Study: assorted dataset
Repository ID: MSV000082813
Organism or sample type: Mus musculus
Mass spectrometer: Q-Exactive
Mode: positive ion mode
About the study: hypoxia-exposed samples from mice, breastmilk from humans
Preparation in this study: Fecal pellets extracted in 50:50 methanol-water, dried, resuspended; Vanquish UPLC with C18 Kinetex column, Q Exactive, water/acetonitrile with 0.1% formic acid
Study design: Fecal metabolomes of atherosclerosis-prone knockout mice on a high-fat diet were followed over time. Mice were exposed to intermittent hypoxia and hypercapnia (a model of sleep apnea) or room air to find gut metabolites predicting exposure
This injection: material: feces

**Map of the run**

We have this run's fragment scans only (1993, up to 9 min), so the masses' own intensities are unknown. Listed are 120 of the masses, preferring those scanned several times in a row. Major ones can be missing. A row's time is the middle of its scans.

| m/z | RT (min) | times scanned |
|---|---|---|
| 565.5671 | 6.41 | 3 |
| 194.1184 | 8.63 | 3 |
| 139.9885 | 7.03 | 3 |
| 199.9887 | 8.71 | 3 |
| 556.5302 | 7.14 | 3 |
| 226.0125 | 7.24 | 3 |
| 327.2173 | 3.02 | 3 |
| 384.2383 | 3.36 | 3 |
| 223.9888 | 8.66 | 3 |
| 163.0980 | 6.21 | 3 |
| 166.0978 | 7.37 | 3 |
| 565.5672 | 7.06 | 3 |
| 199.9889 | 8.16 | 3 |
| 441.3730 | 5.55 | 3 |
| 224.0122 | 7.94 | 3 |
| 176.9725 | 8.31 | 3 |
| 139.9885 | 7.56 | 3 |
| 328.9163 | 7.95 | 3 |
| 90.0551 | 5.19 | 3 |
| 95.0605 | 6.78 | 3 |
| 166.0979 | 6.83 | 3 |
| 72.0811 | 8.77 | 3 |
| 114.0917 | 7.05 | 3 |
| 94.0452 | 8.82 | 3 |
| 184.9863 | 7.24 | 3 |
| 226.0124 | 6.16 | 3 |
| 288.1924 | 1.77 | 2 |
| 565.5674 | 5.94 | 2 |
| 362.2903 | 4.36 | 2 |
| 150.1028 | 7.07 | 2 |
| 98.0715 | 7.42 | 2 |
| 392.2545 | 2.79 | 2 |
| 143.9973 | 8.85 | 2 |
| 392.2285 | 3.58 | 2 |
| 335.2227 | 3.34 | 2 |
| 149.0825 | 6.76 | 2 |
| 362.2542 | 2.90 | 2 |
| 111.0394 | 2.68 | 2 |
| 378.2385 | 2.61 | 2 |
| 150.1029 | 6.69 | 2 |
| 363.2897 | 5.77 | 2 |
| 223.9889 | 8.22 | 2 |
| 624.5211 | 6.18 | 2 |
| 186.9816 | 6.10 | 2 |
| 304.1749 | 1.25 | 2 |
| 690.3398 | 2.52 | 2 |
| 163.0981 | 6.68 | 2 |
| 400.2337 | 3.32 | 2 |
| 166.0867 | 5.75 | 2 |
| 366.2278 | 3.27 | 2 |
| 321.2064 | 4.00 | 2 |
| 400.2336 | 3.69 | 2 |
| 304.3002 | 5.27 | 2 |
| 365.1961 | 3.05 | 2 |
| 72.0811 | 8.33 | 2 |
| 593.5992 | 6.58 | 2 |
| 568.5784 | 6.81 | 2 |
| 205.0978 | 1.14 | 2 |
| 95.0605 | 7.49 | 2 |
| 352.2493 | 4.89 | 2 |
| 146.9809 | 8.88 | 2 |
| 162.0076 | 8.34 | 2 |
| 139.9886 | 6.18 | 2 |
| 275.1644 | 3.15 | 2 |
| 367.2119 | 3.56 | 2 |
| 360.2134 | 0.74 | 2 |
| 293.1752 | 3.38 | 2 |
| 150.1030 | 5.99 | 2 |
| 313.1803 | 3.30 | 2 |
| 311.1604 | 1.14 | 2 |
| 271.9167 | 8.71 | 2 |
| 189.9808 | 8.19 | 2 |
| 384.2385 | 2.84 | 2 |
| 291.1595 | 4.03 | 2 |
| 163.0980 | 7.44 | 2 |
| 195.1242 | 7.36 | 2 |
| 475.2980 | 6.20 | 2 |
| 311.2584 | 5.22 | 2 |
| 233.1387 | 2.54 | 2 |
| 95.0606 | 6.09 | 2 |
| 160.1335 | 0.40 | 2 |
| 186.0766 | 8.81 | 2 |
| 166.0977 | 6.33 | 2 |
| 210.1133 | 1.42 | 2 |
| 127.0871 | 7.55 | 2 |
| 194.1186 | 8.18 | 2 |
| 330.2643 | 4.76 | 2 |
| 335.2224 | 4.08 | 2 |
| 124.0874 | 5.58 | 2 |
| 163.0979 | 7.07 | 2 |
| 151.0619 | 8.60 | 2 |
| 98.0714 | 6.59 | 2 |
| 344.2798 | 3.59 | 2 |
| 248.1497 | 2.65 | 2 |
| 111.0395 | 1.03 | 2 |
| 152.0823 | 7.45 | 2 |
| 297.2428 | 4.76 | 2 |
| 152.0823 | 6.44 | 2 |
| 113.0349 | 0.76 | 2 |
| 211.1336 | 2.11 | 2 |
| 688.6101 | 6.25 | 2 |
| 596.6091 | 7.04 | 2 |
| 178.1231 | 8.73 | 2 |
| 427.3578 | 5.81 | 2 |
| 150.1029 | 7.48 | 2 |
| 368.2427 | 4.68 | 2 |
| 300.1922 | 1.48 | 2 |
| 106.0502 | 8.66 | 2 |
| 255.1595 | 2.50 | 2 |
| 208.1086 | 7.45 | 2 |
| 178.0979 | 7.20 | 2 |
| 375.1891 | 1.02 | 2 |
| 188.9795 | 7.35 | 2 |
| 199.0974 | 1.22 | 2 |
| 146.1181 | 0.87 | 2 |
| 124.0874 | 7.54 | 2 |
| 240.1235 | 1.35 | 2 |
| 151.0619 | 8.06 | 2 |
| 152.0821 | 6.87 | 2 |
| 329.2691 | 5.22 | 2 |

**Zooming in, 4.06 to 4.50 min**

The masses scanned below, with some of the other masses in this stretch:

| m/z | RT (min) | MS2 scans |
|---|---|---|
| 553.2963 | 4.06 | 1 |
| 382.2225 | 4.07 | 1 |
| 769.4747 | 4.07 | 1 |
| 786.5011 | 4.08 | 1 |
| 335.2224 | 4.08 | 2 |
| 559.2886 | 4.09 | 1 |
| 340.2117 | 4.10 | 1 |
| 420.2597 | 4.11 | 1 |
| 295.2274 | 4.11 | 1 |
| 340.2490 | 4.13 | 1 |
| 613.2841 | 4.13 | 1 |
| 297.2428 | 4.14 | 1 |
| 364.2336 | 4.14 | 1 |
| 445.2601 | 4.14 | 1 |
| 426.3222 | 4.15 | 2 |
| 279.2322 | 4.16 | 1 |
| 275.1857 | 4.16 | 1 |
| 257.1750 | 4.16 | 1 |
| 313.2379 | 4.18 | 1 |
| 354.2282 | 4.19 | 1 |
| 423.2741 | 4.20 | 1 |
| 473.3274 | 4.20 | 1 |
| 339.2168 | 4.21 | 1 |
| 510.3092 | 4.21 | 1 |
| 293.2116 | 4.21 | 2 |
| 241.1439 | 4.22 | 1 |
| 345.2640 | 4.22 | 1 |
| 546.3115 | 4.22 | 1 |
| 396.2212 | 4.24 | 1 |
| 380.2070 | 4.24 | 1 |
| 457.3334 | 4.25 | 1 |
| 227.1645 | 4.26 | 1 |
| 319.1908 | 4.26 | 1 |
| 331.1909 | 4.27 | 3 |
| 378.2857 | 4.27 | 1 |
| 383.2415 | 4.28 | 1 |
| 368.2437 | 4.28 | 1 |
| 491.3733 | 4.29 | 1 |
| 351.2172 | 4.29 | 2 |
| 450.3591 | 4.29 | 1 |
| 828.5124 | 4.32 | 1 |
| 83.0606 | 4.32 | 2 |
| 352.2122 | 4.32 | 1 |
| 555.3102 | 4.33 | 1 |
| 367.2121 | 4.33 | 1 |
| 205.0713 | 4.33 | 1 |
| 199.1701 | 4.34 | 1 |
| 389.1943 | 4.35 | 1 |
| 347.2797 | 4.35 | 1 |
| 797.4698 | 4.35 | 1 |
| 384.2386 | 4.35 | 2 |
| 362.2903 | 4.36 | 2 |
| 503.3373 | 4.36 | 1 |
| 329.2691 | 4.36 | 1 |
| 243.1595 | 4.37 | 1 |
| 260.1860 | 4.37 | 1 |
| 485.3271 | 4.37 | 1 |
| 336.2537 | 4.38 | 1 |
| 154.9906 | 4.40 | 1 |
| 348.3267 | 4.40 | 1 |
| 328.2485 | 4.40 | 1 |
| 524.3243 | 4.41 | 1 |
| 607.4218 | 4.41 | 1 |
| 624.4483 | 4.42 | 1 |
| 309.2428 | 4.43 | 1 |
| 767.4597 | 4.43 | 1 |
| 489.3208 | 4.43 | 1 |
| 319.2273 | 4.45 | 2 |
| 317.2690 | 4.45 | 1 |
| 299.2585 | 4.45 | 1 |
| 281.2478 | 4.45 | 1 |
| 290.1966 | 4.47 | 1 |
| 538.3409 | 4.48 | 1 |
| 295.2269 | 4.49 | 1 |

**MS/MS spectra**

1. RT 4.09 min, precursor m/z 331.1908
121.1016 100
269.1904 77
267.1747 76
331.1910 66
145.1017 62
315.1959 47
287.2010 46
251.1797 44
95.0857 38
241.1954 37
Ion formula C20H27O4+; adduct and structure open. Estimated probability 0.99.
Peaks: m/z 95.0857 C7H11+; m/z 145.1017 C11H13+; m/z 241.1954 C18H25+; m/z 251.1797 C19H23+; m/z 267.1747 C19H23O+; m/z 269.1904 C19H25O+; m/z 287.2010 C19H27O2+; m/z 331.1910 precursor

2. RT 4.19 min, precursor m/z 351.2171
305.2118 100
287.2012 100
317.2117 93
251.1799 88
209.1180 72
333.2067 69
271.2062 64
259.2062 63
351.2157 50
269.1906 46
Ion formula C20H31O5+; adduct and structure open. Estimated probability 1.00.
Peaks: m/z 209.1180 C12H17O3+; m/z 251.1799 C19H23+; m/z 259.2062 C18H27O+; m/z 269.1906 C19H25O+; m/z 271.2062 C19H27O+; m/z 287.2012 C19H27O2+; m/z 305.2118 C19H29O3+; m/z 333.2067 C20H29O4+; m/z 351.2157 precursor

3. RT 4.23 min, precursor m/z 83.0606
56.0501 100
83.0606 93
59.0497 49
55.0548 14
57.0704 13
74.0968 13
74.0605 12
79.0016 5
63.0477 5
Tentatively Fomepizole, Cc1cn[nH]c1 (C4H6N2, [M+H]+).

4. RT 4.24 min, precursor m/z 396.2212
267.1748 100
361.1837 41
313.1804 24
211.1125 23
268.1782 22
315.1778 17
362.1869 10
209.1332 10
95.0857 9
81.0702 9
Best ion formula, uncertain: C21H34NO4S+. Estimated probability 0.53.
Peaks: m/z 81.0702 C6H9+; m/z 95.0857 C7H11+; m/z 209.1332 C16H17+; m/z 211.1125 C15H15O+; m/z 267.1748 C19H23O+; m/z 313.1804 C20H25O3+; m/z 315.1778 C20H27OS+; m/z 361.1837 C21H29O3S+

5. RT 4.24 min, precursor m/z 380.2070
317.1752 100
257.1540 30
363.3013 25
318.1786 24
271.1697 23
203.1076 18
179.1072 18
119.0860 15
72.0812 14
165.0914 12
C20H30NO6+; most likely C20H26O6 as [M+NH4]+. No structure assigned. Estimated probability 0.95.
Peaks: m/z 119.0860 C9H11+; m/z 165.0914 C10H13O2+; m/z 179.1072 C11H15O2+; m/z 203.1076 C13H15O2+; m/z 257.1540 C17H21O2+; m/z 271.1697 C18H23O2+; m/z 317.1752 C19H25O4+

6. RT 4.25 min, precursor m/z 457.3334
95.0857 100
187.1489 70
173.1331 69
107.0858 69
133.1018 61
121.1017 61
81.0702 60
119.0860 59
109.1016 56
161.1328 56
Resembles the [M+H-H2O]+ spectrum of Asiatic Acid (CC1CCC2(C(=O)O)CCC3(C)C(=CCC4C5(C)CC(O)C(O)C(C)(CO)C5CCC43C)C2C1C, m/z 471.3469); the precursor differs by -CH2. That gives C29H45O4+. The link is tentative.
Peaks: m/z 81.0702 C6H9+; m/z 95.0857 C7H11+; m/z 107.0858 C8H11+; m/z 109.1016 C8H13+; m/z 119.0860 C9H11+; m/z 161.1328 C12H17+; m/z 173.1331 C13H17+; m/z 187.1489 C14H19+

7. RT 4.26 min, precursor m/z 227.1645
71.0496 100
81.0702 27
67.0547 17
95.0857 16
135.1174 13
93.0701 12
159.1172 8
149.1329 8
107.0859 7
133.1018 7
Ion formula C13H23O3+; adduct and structure open. Estimated probability 1.00.
Peaks: m/z 67.0547 C5H7+; m/z 71.0496 C4H7O+; m/z 81.0702 C6H9+; m/z 93.0701 C7H9+; m/z 95.0857 C7H11+; m/z 107.0859 C8H11+; m/z 135.1174 C10H15+; m/z 149.1329 C11H17+; m/z 159.1172 C12H15+

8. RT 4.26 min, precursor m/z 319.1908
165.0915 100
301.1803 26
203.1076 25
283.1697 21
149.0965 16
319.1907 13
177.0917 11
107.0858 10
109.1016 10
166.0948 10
Ion formula C19H27O4+; adduct and structure open. Estimated probability 1.00.
Peaks: m/z 107.0858 C8H11+; m/z 109.1016 C8H13+; m/z 149.0965 C10H13O+; m/z 165.0915 C10H13O2+; m/z 177.0917 C11H13O2+; m/z 203.1076 C13H15O2+; m/z 283.1697 C19H23O2+; m/z 301.1803 C19H25O3+; m/z 319.1907 precursor

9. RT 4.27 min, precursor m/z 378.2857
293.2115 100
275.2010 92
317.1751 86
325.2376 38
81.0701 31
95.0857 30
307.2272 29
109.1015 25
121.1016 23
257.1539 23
C19H40NO6+; most likely C19H36O6 as [M+NH4]+. No structure assigned. Estimated probability 0.96. Class: Fatty Acyls.
Peaks: m/z 81.0701 C6H9+; m/z 95.0857 C7H11+; m/z 109.1015 C8H13+; m/z 275.2010 C18H27O2+; m/z 293.2115 C18H29O3+; m/z 307.2272 C19H31O3+; m/z 325.2376 C19H33O4+

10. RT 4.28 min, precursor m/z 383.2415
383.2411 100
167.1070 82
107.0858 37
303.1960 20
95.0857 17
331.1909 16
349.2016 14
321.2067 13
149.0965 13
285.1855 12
Appears at about the same time as scan 9, and together they fit one molecule, C19H36O6, as [M+NH4]+ there and [M+Na]+ here. That would make the ion C19H36NaO6+.
Peaks: m/z 95.0857 C7H11+; m/z 107.0858 C8H11+; m/z 149.0965 C10H13O+; m/z 167.1070 C10H15O2+; m/z 383.2411 precursor

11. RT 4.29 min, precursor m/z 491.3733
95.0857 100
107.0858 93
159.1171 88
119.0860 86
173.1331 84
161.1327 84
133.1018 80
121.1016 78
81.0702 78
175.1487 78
Ion formula C30H51O5+; adduct and structure open. Estimated probability 1.00.
Peaks: m/z 81.0702 C6H9+; m/z 95.0857 C7H11+; m/z 107.0858 C8H11+; m/z 119.0860 C9H11+; m/z 159.1171 C12H15+; m/z 161.1327 C12H17+; m/z 173.1331 C13H17+; m/z 175.1487 C13H19+

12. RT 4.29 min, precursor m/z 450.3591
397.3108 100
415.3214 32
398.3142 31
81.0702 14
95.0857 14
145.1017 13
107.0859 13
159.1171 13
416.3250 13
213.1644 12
C27H48NO4+; most likely C27H44O4 as [M+NH4]+. No structure assigned. Estimated probability 0.90.
Peaks: m/z 81.0702 C6H9+; m/z 95.0857 C7H11+; m/z 107.0859 C8H11+; m/z 145.1017 C11H13+; m/z 159.1171 C12H15+; m/z 213.1644 C16H21+; m/z 397.3108 C27H41O2+; m/z 415.3214 C27H43O3+
Ranked candidates for C27H44O4 [M+NH4]+: 0.17 3beta,7alpha-Dihydroxy-5-cholestenoate, CC(CCCC(C)C1CCC2C3C(O)C=C4CC(O)CCC4(C)C3CCC12C)C(=O)O; 0.03 CC(CCCC(C)C1CCC2C3=CCC4CC(O)CCC4(C)C3CC(O)C21C)C(=O)O (in silico); 0.80 something else

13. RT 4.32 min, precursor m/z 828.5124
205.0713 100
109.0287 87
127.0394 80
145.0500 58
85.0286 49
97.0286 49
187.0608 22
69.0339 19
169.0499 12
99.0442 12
C43H74NO14+; most likely C43H70O14 as [M+NH4]+. No structure assigned. Estimated probability 0.98. Class: Prenol lipids.
Peaks: m/z 69.0339 C4H5O+; m/z 85.0286 C4H5O2+; m/z 97.0286 C5H5O2+; m/z 99.0442 C5H7O2+; m/z 109.0287 C6H5O2+; m/z 127.0394 C6H7O3+; m/z 145.0500 C6H9O4+; m/z 169.0499 C8H9O4+; m/z 187.0608 C8H11O5+; m/z 205.0713 C8H13O6+

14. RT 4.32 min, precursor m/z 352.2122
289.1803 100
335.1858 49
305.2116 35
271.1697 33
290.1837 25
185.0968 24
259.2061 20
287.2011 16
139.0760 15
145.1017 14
C19H30NO5+; most likely C19H26O5 as [M+NH4]+. No structure assigned. Estimated probability 0.99.
Peaks: m/z 139.0760 C8H11O2+; m/z 145.1017 C11H13+; m/z 185.0968 C13H13O+; m/z 259.2061 C18H27O+; m/z 271.1697 C18H23O2+; m/z 289.1803 C18H25O3+; m/z 335.1858 C19H27O5+

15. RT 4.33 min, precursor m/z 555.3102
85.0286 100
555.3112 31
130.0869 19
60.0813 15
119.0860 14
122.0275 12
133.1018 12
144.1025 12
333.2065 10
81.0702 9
Tentative formulas, best first: C28H47N2O7S+, score 0.55. If C28H47N2O7S+: peaks explained: 333.2065 C20H29O4+, 144.1025 C7H14NO2+, 130.0869 C6H12NO2+, 122.0275 C3H8NO2S+, 119.0860 C9H11+, 85.0286 C4H5O2+, 81.0702 C6H9+, 60.0813 C3H10N+. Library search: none.

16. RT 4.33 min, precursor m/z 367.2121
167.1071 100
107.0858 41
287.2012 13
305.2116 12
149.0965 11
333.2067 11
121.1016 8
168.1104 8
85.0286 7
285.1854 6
Ion formula C20H31O6+; adduct and structure open. Estimated probability 1.00.
Peaks: m/z 85.0286 C4H5O2+; m/z 107.0858 C8H11+; m/z 149.0965 C10H13O+; m/z 167.1071 C10H15O2+; m/z 285.1854 C19H25O2+; m/z 287.2012 C19H27O2+; m/z 305.2116 C19H29O3+

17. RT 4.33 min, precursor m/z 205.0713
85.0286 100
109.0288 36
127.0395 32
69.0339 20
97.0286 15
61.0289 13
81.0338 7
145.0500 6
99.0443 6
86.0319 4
Ion formula C8H13O6+; adduct and structure open. Estimated probability 1.00.
Peaks: m/z 61.0289 C2H5O2+; m/z 69.0339 C4H5O+; m/z 81.0338 C5H5O+; m/z 85.0286 C4H5O2+; m/z 97.0286 C5H5O2+; m/z 99.0443 C5H7O2+; m/z 109.0288 C6H5O2+; m/z 127.0395 C6H7O3+; m/z 145.0500 C6H9O4+

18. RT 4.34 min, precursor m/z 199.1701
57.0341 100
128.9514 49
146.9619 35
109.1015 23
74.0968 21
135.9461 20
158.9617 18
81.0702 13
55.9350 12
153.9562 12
C12H23O2+; most likely C12H22O2 as [M+H]+. No structure assigned. Much of the strong signal is not assigned to this ion.

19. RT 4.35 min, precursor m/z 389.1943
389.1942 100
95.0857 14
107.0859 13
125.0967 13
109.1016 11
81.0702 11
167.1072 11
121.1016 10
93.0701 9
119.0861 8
C20H30NaO6+; most likely C20H30O6 as [M+Na]+. No structure assigned. Estimated probability 0.94.
Peaks: m/z 81.0702 C6H9+; m/z 93.0701 C7H9+; m/z 95.0857 C7H11+; m/z 107.0859 C8H11+; m/z 109.1016 C8H13+; m/z 119.0861 C9H11+; m/z 125.0967 C8H13O+; m/z 167.1072 C10H15O2+; m/z 389.1942 precursor

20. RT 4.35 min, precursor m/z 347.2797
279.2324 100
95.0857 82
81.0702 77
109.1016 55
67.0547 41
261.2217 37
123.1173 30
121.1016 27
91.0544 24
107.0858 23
C19H39O5+; most likely C19H38O5 as [M+H]+. No structure assigned. Estimated probability 0.98.
Peaks: m/z 67.0547 C5H7+; m/z 81.0702 C6H9+; m/z 91.0544 C7H7+; m/z 95.0857 C7H11+; m/z 107.0858 C8H11+; m/z 109.1016 C8H13+; m/z 123.1173 C9H15+; m/z 261.2217 C18H29O+; m/z 279.2324 C18H31O2+
Ranked candidates for C19H38O5 [M+H]+: 0.04 methyl 9,10,18-trihydroxyoctadecanoate, COC(=O)CCCCCCCC(O)C(O)CCCCCCCCO; 0.04 9,18-dihydroxy-10-methoxyoctadecanoic acid, COC(CCCCCCCCO)C(O)CCCCCCCC(=O)O; 0.04 10,18-dihydroxy-9-methoxyoctadecanoic acid, COC(CCCCCCCC(=O)O)C(O)CCCCCCCCO; 0.88 something else

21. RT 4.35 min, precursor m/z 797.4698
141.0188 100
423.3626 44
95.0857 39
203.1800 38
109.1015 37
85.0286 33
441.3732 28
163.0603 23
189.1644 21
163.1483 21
[M+H]+ of C42H68O14; a weak lead is Soyasaponin III, CC1(C)CC(O)C2(C)CCC3(C)C(=CCC4C5(C)CCC(OC6OC(C(=O)O)C(O)C(O)C6OC6OC(CO)C(O)C(O)C6O)C(C)(CO)C5CCC43C)C2C1 or something close to it. Estimated probability 0.52.
Peaks: m/z 85.0286 C4H5O2+; m/z 95.0857 C7H11+; m/z 109.1015 C8H13+; m/z 141.0188 C6H5O4+; m/z 163.0603 C6H11O5+; m/z 163.1483 C12H19+; m/z 189.1644 C14H21+; m/z 203.1800 C15H23+; m/z 423.3626 C30H47O+; m/z 441.3732 C30H49O2+
Ranked candidates for C42H68O14 [M+H]+: 0.29 Soyasaponin III, CC1(C)CC(O)C2(C)CCC3(C)C(=CCC4C5(C)CCC(OC6OC(C(=O)O)C(O)C(O)C6OC6OC(CO)C(O)C(O)C6O)C(C)(CO)C5CCC43C)C2C1; 0.71 something else

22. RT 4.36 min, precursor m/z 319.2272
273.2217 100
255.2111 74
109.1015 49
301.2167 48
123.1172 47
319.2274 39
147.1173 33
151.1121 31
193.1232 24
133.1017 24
Ion formula C20H31O3+; adduct and structure open. Estimated probability 1.00.
Peaks: m/z 109.1015 C8H13+; m/z 123.1172 C9H15+; m/z 147.1173 C11H15+; m/z 151.1121 C10H15O+; m/z 193.1232 C12H17O2+; m/z 255.2111 C19H27+; m/z 273.2217 C19H29O+; m/z 301.2167 C20H29O2+; m/z 319.2274 precursor

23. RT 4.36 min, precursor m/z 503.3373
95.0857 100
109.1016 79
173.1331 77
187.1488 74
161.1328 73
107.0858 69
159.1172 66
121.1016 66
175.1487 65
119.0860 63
Tentative: ilexgeninA (C30H46O6, [M+H]+), CC12CCC(O)C(C)(C(=O)O)C1CCC1(C)C2CC=C2C3C(C(=O)O)(CCC(C)C3(C)O)CCC21C, or a close isomer.
Peaks: m/z 95.0857 C7H11+; m/z 107.0858 C8H11+; m/z 109.1016 C8H13+; m/z 119.0860 C9H11+; m/z 159.1172 C12H15+; m/z 161.1328 C12H17+; m/z 173.1331 C13H17+; m/z 175.1487 C13H19+; m/z 187.1488 C14H19+

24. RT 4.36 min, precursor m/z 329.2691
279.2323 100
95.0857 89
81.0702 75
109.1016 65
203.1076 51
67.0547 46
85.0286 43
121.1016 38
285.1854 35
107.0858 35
C19H37O4+; most likely C19H36O4 as [M+H]+. No structure assigned. Estimated probability 0.83.
Peaks: m/z 67.0547 C5H7+; m/z 81.0702 C6H9+; m/z 85.0286 C4H5O2+; m/z 95.0857 C7H11+; m/z 107.0858 C8H11+; m/z 109.1016 C8H13+; m/z 279.2323 C18H31O2+

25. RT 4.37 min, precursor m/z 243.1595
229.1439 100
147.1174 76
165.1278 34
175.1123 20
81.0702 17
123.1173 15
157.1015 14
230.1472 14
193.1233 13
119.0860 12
A weak lead: FA 12:2;O2 methyl ester, C13H22O4, [M+H]+. Estimated probability 0.54.
Peaks: m/z 81.0702 C6H9+; m/z 119.0860 C9H11+; m/z 123.1173 C9H15+; m/z 147.1174 C11H15+; m/z 157.1015 C12H13+; m/z 165.1278 C11H17O+; m/z 175.1123 C12H15O+; m/z 193.1233 C12H17O2+; m/z 229.1439 C12H21O4+

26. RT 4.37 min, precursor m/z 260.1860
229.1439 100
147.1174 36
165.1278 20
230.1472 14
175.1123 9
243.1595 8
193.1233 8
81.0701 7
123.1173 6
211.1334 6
Elutes with scan 25, and the two masses fit one molecule, C13H22O4, as [M+H]+ there and [M+NH4]+ here. That would make the ion C13H26NO4+.
Peaks: m/z 81.0701 C6H9+; m/z 123.1173 C9H15+; m/z 147.1174 C11H15+; m/z 165.1278 C11H17O+; m/z 175.1123 C12H15O+; m/z 193.1233 C12H17O2+; m/z 211.1334 C12H19O3+; m/z 229.1439 C12H21O4+; m/z 243.1595 C13H23O4+

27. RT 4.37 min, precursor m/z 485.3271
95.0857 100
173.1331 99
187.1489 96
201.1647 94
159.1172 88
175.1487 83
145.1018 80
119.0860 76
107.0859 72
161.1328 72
Appears at about the same time as scan 23, and together they fit one molecule, C30H46O6, as [M+H]+ there and [M+H-H2O]+ here. So this ion is probably C30H45O5+.
Peaks: m/z 95.0857 C7H11+; m/z 107.0859 C8H11+; m/z 119.0860 C9H11+; m/z 145.1018 C11H13+; m/z 159.1172 C12H15+; m/z 161.1328 C12H17+; m/z 173.1331 C13H17+; m/z 175.1487 C13H19+; m/z 187.1489 C14H19+; m/z 201.1647 C15H21+

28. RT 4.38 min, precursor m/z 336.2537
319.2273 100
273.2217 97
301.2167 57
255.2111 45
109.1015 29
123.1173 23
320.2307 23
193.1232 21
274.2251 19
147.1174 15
Ion formula C20H34NO3+; adduct and structure open. Estimated probability 1.00.
Peaks: m/z 109.1015 C8H13+; m/z 123.1173 C9H15+; m/z 147.1174 C11H15+; m/z 193.1232 C12H17O2+; m/z 255.2111 C19H27+; m/z 273.2217 C19H29O+; m/z 301.2167 C20H29O2+; m/z 319.2273 C20H31O3+

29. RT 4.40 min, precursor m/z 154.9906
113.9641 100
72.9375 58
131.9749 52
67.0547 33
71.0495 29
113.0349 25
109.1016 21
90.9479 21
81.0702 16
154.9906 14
Reads as iron adduct ion (FeC4H7N2O+). Estimated probability 0.95.

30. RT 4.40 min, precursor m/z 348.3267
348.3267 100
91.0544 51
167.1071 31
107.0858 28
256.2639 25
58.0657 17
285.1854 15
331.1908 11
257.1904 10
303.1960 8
Ion formula C23H42NO+; adduct and structure open. Estimated probability 0.97.
Peaks: m/z 58.0657 C3H8N+; m/z 91.0544 C7H7+; m/z 107.0858 C8H11+; m/z 256.2639 C16H34NO+; m/z 348.3267 precursor

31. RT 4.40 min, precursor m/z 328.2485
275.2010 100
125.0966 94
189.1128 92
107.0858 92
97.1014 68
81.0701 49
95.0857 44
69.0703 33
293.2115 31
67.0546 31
Ion formula C18H34NO4+; adduct and structure open. Estimated probability 1.00.
Peaks: m/z 67.0546 C5H7+; m/z 69.0703 C5H9+; m/z 81.0701 C6H9+; m/z 95.0857 C7H11+; m/z 97.1014 C7H13+; m/z 107.0858 C8H11+; m/z 125.0966 C8H13O+; m/z 189.1128 C9H17O4+; m/z 275.2010 C18H27O2+; m/z 293.2115 C18H29O3+

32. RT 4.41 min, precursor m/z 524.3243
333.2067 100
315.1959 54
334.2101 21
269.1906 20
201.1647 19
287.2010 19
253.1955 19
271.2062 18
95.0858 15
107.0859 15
Low-mass fragments fit 107.0859 C8H11+, 95.0858 C7H11+. Tentative formulas, best first: C28H46NO8+, score 0.13. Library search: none.

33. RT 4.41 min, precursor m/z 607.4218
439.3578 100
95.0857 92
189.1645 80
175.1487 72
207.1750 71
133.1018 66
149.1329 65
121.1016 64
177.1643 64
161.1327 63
C35H59O8+; most likely C35H58O8 as [M+H]+. No structure assigned. Estimated probability 0.96.
Peaks: m/z 95.0857 C7H11+; m/z 149.1329 C11H17+; m/z 161.1327 C12H17+; m/z 175.1487 C13H19+; m/z 177.1643 C13H21+; m/z 189.1645 C14H21+; m/z 207.1750 C14H23O+; m/z 439.3578 C30H47O2+
Ranked candidates for C35H58O8 [M+H]+: 0.13 CC1(C)CC2C3=CCC4C5(C)CCC(O)C(C)(CO)C5CCC4(C)C3(C)CCC2(C)C(OC2OCC(O)C(O)C2O)C1O; 0.05 CC1(C)CC2C3=CCC4C5(C)CCC(O)C(C)(CO)C5CCC4(C)C3(C)CCC2(C)C(O)C1OC1OCC(O)C(O)C1O; 0.82 something else

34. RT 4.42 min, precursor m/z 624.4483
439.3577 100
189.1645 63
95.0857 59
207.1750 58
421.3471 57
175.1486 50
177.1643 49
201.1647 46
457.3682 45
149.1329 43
Comes out with scan 33, and the two masses fit one molecule, C35H58O8, as [M+H]+ there and [M+NH4]+ here. So this ion is probably C35H62NO8+.
Peaks: m/z 95.0857 C7H11+; m/z 149.1329 C11H17+; m/z 175.1486 C13H19+; m/z 177.1643 C13H21+; m/z 189.1645 C14H21+; m/z 201.1647 C15H21+; m/z 207.1750 C14H23O+; m/z 457.3682 C30H49O3+
Ranked candidates for C35H58O8 [M+NH4]+: 0.13 CC1(C)CC2C3=CCC4C5(C)CCC(O)C(C)(CO)C5CCC4(C)C3(C)CCC2(C)C(OC2OCC(O)C(O)C2O)C1O; 0.05 CC1(C)CC2C3=CCC4C5(C)CCC(O)C(C)(CO)C5CCC4(C)C3(C)CCC2(C)C(O)C1OC1OCC(O)C(O)C1O; 0.82 something else

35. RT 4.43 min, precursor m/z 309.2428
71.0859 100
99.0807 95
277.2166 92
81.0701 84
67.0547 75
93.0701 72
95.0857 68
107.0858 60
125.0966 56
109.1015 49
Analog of FA 18:3;O; mass difference +14.0157, +CH2. Formula C19H32O3, [M+H]+. Most simply one more CH2 (methylated form or homolog), position undetermined. The link is tentative.
Peaks: m/z 67.0547 C5H7+; m/z 71.0859 C5H11+; m/z 81.0701 C6H9+; m/z 93.0701 C7H9+; m/z 95.0857 C7H11+; m/z 99.0807 C6H11O+; m/z 107.0858 C8H11+; m/z 109.1015 C8H13+; m/z 125.0966 C8H13O+; m/z 277.2166 C18H29O2+

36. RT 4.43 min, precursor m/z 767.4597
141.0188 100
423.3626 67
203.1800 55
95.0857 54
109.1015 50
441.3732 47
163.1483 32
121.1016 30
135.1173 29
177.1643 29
[M+H]+ of C41H66O13; probably Soyasaponin IV, CC1(C)CC(O)C2(C)CCC3(C)C(=CCC4C5(C)CCC(OC6OC(C(=O)O)C(O)C(O)C6OC6OCC(O)C(O)C6O)C(C)(CO)C5CCC43C)C2C1 or a near isomer. Estimated probability 0.89.
Peaks: m/z 95.0857 C7H11+; m/z 109.1015 C8H13+; m/z 135.1173 C10H15+; m/z 141.0188 C6H5O4+; m/z 163.1483 C12H19+; m/z 177.1643 C13H21+; m/z 203.1800 C15H23+; m/z 423.3626 C30H47O+; m/z 441.3732 C30H49O2+
Ranked candidates for C41H66O13 [M+H]+: 0.18 Soyasaponin IV, CC1(C)CC(O)C2(C)CCC3(C)C(=CCC4C5(C)CCC(OC6OC(C(=O)O)C(O)C(O)C6OC6OCC(O)C(O)C6O)C(C)(CO)C5CCC43C)C2C1; 0.82 something else

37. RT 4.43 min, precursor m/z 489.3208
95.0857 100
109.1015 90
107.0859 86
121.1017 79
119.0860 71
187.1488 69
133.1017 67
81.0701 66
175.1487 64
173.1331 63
C29H45O6+; most likely C29H44O6 as [M+H]+. No structure assigned. Estimated probability 0.76.
Peaks: m/z 81.0701 C6H9+; m/z 95.0857 C7H11+; m/z 107.0859 C8H11+; m/z 109.1015 C8H13+; m/z 119.0860 C9H11+; m/z 173.1331 C13H17+; m/z 175.1487 C13H19+; m/z 187.1488 C14H19+
Ranked candidates for C29H44O6 [M+H]+: 0.16 CC1(C)CCC2(C(=O)O)CCC3=C(CCC4C3(C)CCC3C4(C)CC(O)C(O)C3(C)C(=O)O)C2C1; 0.84 something else

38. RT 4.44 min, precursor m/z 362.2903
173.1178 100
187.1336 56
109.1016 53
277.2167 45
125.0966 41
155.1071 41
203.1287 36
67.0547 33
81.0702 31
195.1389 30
C19H40NO5+; most likely C19H36O5 as [M+NH4]+. No structure assigned. Estimated probability 0.98.
Peaks: m/z 67.0547 C5H7+; m/z 81.0702 C6H9+; m/z 109.1016 C8H13+; m/z 125.0966 C8H13O+; m/z 155.1071 C9H15O2+; m/z 173.1178 C9H17O3+; m/z 187.1336 C10H19O3+; m/z 195.1389 C12H19O2+; m/z 203.1287 C10H19O4+; m/z 277.2167 C18H29O2+

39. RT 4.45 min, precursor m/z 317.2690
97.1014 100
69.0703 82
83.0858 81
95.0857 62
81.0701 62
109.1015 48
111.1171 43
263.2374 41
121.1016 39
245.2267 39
C18H37O4+; most likely C18H36O4 as [M+H]+. No structure assigned. Estimated probability 0.96.
Peaks: m/z 69.0703 C5H9+; m/z 81.0701 C6H9+; m/z 83.0858 C6H11+; m/z 95.0857 C7H11+; m/z 97.1014 C7H13+; m/z 109.1015 C8H13+; m/z 111.1171 C8H15+; m/z 245.2267 C18H29+; m/z 263.2374 C18H31O+

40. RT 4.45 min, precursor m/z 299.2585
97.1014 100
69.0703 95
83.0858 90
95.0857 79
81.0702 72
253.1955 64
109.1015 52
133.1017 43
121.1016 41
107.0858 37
Comes out with scan 39, and together they fit one molecule, C18H36O4, as [M+H]+ there and [M+H-H2O]+ here. That would make the ion C18H35O3+.
Peaks: m/z 69.0703 C5H9+; m/z 81.0702 C6H9+; m/z 83.0858 C6H11+; m/z 95.0857 C7H11+; m/z 97.1014 C7H13+; m/z 107.0858 C8H11+; m/z 109.1015 C8H13+

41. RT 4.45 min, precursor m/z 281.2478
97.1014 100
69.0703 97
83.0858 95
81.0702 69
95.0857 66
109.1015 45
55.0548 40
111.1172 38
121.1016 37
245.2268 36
Appears at about the same time as scan 39, and the two masses fit one molecule, C18H36O4, as [M+H]+ there and [M+H-2H2O]+ here. So this ion is probably C18H33O2+.
Peaks: m/z 55.0548 C4H7+; m/z 69.0703 C5H9+; m/z 81.0702 C6H9+; m/z 83.0858 C6H11+; m/z 95.0857 C7H11+; m/z 97.1014 C7H13+; m/z 109.1015 C8H13+; m/z 111.1172 C8H15+; m/z 245.2268 C18H29+

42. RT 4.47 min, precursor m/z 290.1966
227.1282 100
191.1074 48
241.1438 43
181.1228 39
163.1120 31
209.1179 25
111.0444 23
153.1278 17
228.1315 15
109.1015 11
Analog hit: 4-Oxododecanedioic acid | O=C(O)CCCCCCCC(=O)CCC(=O)O | [M+NH4]+ | delta +28.0313 | +C2H4. That gives C14H24O5 ([M+NH4]+). The link is tentative.
Peaks: m/z 109.1015 C8H13+; m/z 111.0444 C6H7O2+; m/z 153.1278 C10H17O+; m/z 163.1120 C11H15O+; m/z 181.1228 C11H17O2+; m/z 191.1074 C12H15O2+; m/z 209.1179 C12H17O3+; m/z 227.1282 C12H19O4+

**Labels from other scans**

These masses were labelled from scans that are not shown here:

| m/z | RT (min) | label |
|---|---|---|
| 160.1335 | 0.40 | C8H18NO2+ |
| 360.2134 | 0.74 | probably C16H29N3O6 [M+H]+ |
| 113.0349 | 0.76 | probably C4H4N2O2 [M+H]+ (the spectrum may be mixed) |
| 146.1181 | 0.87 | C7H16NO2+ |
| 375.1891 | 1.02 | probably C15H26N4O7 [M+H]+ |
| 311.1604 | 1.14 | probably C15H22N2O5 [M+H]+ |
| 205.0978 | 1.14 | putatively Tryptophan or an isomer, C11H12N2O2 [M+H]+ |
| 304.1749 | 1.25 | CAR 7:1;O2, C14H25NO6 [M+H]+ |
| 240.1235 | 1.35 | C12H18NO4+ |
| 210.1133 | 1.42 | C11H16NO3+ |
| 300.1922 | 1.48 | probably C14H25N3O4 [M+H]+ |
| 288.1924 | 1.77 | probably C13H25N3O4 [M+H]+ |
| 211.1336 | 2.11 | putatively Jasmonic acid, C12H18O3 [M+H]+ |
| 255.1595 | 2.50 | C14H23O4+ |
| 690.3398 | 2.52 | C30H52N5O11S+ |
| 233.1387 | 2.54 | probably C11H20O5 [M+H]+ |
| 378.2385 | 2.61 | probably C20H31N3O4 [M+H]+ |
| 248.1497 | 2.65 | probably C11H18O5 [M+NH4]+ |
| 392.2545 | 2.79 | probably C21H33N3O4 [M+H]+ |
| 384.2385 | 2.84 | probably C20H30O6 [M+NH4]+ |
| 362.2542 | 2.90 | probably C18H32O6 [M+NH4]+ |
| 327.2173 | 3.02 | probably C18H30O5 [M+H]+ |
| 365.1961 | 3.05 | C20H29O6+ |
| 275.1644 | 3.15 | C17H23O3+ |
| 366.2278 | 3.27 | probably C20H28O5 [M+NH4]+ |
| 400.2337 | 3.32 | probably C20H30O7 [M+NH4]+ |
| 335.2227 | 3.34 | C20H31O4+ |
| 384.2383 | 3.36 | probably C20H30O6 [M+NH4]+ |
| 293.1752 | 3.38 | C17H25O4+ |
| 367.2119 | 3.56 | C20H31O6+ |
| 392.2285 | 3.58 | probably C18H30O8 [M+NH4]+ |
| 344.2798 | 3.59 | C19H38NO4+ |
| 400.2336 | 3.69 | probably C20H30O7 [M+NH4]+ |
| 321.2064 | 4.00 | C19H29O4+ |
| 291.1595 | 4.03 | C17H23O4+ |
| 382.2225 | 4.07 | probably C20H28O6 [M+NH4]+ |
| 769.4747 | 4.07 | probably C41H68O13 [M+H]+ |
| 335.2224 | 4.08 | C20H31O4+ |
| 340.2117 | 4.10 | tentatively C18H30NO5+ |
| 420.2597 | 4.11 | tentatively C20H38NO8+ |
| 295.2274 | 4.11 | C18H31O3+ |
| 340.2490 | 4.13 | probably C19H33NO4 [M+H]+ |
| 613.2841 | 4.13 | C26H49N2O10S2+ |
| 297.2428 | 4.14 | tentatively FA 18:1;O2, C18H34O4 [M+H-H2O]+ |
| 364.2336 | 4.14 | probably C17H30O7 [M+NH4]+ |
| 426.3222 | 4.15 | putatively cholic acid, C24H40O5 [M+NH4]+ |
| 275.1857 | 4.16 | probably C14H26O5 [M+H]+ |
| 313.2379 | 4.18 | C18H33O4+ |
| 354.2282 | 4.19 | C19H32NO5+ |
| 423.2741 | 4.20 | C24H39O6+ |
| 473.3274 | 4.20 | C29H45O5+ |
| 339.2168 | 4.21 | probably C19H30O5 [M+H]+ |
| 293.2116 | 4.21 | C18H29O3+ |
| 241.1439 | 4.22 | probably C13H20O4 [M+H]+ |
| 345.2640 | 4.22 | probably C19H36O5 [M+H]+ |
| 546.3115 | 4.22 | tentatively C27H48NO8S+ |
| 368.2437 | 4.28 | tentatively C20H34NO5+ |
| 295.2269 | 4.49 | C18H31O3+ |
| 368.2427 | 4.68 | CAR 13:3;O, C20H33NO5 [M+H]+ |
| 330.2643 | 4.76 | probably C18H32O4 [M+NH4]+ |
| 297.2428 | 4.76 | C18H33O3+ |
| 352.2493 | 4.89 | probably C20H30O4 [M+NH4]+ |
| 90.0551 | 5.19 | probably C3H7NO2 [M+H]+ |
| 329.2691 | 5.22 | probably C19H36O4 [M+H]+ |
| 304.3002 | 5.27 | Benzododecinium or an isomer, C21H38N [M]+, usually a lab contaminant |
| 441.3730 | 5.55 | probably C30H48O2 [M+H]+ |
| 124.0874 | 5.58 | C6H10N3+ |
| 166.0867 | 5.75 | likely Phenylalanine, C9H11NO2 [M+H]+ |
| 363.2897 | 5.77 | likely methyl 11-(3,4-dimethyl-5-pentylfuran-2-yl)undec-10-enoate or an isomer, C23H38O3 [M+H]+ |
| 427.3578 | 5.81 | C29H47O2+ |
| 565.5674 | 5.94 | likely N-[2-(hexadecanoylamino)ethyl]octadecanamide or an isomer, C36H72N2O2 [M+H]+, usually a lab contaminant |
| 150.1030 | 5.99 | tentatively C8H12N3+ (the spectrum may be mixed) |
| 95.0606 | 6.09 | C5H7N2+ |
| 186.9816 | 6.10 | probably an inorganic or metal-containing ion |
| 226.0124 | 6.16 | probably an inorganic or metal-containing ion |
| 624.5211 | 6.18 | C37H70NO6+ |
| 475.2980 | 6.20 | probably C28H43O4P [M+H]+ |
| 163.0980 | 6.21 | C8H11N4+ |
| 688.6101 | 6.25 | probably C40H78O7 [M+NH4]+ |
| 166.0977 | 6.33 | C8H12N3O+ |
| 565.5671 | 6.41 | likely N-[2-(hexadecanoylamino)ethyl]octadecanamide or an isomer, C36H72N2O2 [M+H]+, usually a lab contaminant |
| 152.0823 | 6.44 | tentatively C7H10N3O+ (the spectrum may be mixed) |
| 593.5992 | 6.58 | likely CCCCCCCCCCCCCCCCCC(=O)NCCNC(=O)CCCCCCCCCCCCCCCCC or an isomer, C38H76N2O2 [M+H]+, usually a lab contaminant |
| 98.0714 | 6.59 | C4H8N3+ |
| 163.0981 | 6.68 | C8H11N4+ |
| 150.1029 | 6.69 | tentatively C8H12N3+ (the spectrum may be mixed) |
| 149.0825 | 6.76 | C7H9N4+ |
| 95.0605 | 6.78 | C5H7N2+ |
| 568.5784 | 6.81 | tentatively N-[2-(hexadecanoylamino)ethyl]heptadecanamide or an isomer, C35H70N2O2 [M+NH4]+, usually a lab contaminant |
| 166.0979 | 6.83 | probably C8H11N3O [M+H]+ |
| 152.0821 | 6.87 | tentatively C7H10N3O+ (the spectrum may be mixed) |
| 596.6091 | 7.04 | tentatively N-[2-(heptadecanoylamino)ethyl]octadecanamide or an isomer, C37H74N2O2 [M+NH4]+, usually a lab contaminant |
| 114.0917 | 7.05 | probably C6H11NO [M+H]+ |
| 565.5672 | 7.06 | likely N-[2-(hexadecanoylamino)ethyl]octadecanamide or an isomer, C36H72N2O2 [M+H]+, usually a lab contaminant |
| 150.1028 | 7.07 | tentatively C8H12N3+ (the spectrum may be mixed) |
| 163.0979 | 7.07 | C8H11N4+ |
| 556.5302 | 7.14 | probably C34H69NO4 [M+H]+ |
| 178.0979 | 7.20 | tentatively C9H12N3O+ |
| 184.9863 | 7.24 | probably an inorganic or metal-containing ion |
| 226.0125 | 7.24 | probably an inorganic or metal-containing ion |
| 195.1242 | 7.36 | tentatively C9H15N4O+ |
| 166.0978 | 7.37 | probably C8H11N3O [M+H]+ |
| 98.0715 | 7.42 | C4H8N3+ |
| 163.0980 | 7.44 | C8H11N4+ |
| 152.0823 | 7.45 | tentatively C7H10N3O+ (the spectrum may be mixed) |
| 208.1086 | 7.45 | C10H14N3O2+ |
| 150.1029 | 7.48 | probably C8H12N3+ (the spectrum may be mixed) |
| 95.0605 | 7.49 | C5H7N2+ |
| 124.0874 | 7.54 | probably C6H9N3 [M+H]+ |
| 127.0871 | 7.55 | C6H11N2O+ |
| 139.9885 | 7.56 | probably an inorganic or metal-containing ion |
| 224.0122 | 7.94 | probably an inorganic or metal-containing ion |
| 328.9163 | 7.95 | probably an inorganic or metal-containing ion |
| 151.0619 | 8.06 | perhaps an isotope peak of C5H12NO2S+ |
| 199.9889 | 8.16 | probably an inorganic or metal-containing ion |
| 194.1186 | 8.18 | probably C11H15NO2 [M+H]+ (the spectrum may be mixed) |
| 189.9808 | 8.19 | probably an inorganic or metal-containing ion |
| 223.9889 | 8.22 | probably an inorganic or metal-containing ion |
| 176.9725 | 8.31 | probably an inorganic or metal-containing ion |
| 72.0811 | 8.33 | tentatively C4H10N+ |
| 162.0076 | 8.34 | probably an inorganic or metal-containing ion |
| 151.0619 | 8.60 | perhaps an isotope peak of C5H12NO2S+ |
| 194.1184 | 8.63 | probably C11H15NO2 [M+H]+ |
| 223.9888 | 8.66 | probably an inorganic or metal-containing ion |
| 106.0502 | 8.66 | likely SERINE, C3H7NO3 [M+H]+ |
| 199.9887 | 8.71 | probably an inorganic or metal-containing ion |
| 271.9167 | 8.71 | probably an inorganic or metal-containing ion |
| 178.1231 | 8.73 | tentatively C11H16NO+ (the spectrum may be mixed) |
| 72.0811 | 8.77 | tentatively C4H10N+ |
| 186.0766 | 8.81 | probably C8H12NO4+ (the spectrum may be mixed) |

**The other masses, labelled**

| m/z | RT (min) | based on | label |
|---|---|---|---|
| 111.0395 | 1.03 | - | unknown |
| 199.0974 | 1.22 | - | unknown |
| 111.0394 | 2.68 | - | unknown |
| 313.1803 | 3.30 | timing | probably [M+H-2H2O]+ of the molecule that gives 366.2278 (C20H28O5) |
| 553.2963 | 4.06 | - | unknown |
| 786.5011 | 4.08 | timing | probably [M+NH4]+ of the molecule that gives 769.4747 (C41H68O13) |
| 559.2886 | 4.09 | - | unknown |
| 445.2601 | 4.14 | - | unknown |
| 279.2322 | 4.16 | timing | probably [M+H-2H2O]+ of the molecule that gives 297.2428 (tentatively FA 18:1;O2) |
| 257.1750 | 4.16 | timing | probably [M+H-H2O]+ of the molecule that gives 275.1857 (C14H26O5) |
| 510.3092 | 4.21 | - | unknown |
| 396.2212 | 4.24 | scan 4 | tentatively C21H34NO4S+ |
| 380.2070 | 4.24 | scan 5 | probably C20H26O6 [M+NH4]+ |
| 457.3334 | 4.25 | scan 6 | C29H45O4+ |
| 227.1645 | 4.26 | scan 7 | C13H23O3+ |
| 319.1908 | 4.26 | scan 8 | C19H27O4+ |
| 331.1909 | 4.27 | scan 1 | C20H27O4+ |
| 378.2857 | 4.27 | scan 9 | probably C19H36O6 [M+NH4]+ |
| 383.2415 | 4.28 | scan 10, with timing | probably [M+Na]+ of the molecule that gives 378.2857 (C19H36O6) |
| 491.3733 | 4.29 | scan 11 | C30H51O5+ |
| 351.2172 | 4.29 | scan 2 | C20H31O5+ |
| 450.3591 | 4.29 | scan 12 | probably C27H44O4 [M+NH4]+ |
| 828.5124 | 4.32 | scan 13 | probably C43H70O14 [M+NH4]+ |
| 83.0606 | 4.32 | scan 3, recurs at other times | tentatively Fomepizole, C4H6N2 [M+H]+ (perhaps background, or a peak's tail) |
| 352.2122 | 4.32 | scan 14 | probably C19H26O5 [M+NH4]+ |
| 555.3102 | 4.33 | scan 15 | unknown |
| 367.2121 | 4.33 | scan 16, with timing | probably [M+H]+ of the molecule that gives 389.1943 (C20H30O6) |
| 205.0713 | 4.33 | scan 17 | C8H13O6+ |
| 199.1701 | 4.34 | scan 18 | probably C12H22O2 [M+H]+ (the spectrum may be mixed) |
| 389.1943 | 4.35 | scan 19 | probably C20H30O6 [M+Na]+ |
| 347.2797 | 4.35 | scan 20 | probably C19H38O5 [M+H]+ |
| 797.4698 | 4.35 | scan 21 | tentatively Soyasaponin III or an isomer, C42H68O14 [M+H]+ |
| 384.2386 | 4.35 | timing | probably [M+NH4]+ of the molecule that gives 389.1943 (C20H30O6) |
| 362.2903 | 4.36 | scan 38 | probably C19H36O5 [M+NH4]+ |
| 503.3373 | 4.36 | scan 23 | tentatively ilexgeninA or an isomer, C30H46O6 [M+H]+ |
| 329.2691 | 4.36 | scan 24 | probably C19H36O4 [M+H]+ |
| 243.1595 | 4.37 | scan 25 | tentatively FA 12:2;O2 methyl ester, C13H22O4 [M+H]+ |
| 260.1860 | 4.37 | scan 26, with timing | probably [M+NH4]+ of the molecule that gives 243.1595 (tentatively FA 12:2;O2 methyl ester) |
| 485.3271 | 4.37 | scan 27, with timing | probably [M+H-H2O]+ of the molecule that gives 503.3373 (tentatively ilexgeninA or an isomer) |
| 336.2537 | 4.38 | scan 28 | C20H34NO3+ |
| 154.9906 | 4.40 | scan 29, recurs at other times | probably an iron adduct ion (perhaps background, or a peak's tail) |
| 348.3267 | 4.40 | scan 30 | C23H42NO+ |
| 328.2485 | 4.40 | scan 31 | C18H34NO4+ |
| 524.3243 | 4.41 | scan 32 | unknown |
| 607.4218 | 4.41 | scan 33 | probably C35H58O8 [M+H]+ |
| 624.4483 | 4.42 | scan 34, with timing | probably [M+NH4]+ of the molecule that gives 607.4218 (C35H58O8) |
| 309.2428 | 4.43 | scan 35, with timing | probably [M+H-2H2O]+ of the molecule that gives 362.2903 (C19H36O5) |
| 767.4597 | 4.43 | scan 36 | likely Soyasaponin IV or an isomer, C41H66O13 [M+H]+ |
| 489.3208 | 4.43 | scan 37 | probably C29H44O6 [M+H]+ |
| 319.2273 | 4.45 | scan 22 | C20H31O3+ |
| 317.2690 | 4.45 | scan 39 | probably C18H36O4 [M+H]+ |
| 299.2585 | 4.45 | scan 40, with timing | probably [M+H-H2O]+ of the molecule that gives 317.2690 (C18H36O4) |
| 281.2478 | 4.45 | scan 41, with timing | probably [M+H-2H2O]+ of the molecule that gives 317.2690 (C18H36O4) |
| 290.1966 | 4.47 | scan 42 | probably C14H24O5 [M+NH4]+ |
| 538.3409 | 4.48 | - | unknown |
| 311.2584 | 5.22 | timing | probably [M+H-H2O]+ of the molecule that gives 329.2691 (C19H36O4) |
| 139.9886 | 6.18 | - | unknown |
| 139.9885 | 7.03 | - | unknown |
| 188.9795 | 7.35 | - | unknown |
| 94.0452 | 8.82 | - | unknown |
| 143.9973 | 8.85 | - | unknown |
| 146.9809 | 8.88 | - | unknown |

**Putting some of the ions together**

- At 3.27 min, 2 masses probably come from one molecule, C20H28O5: 366.2278 [M+NH4]+ and 313.1803 [M+H-2H2O]+.
- At 4.07 min, 2 masses probably come from one molecule, C41H68O13: 769.4747 [M+H]+ and 786.5011 [M+NH4]+.
- At 4.14 min, 2 masses probably come from one molecule, tentatively FA 18:1;O2 (C18H34O4): 297.2428 [M+H-H2O]+ and 279.2322 [M+H-2H2O]+.
- At 4.16 min, 2 masses probably come from one molecule, C14H26O5: 275.1857 [M+H]+ and 257.1750 [M+H-H2O]+.
- At 4.27 min, 2 masses probably come from one molecule, C19H36O6: 378.2857 [M+NH4]+ and 383.2415 [M+Na]+.
- At 4.35 min, 3 masses probably come from one molecule, C20H30O6: 389.1943 [M+Na]+, 367.2121 [M+H]+ and 384.2386 [M+NH4]+.
- At 4.36 min, 2 masses probably come from one molecule, C19H36O5: 362.2903 [M+NH4]+ and 309.2428 [M+H-2H2O]+.
- At 4.36 min, 2 masses probably come from one molecule, tentatively ilexgeninA or an isomer (C30H46O6): 503.3373 [M+H]+ and 485.3271 [M+H-H2O]+.
- At 4.37 min, 2 masses probably come from one molecule, tentatively FA 12:2;O2 methyl ester (C13H22O4): 243.1595 [M+H]+ and 260.1860 [M+NH4]+.
- At 4.41 min, 2 masses probably come from one molecule, C35H58O8: 607.4218 [M+H]+ and 624.4483 [M+NH4]+.
- At 4.45 min, 3 masses probably come from one molecule, C18H36O4: 317.2690 [M+H]+, 299.2585 [M+H-H2O]+ and 281.2478 [M+H-2H2O]+.
- At 5.22 min, 2 masses probably come from one molecule, C19H36O4: 329.2691 [M+H]+ and 311.2584 [M+H-H2O]+.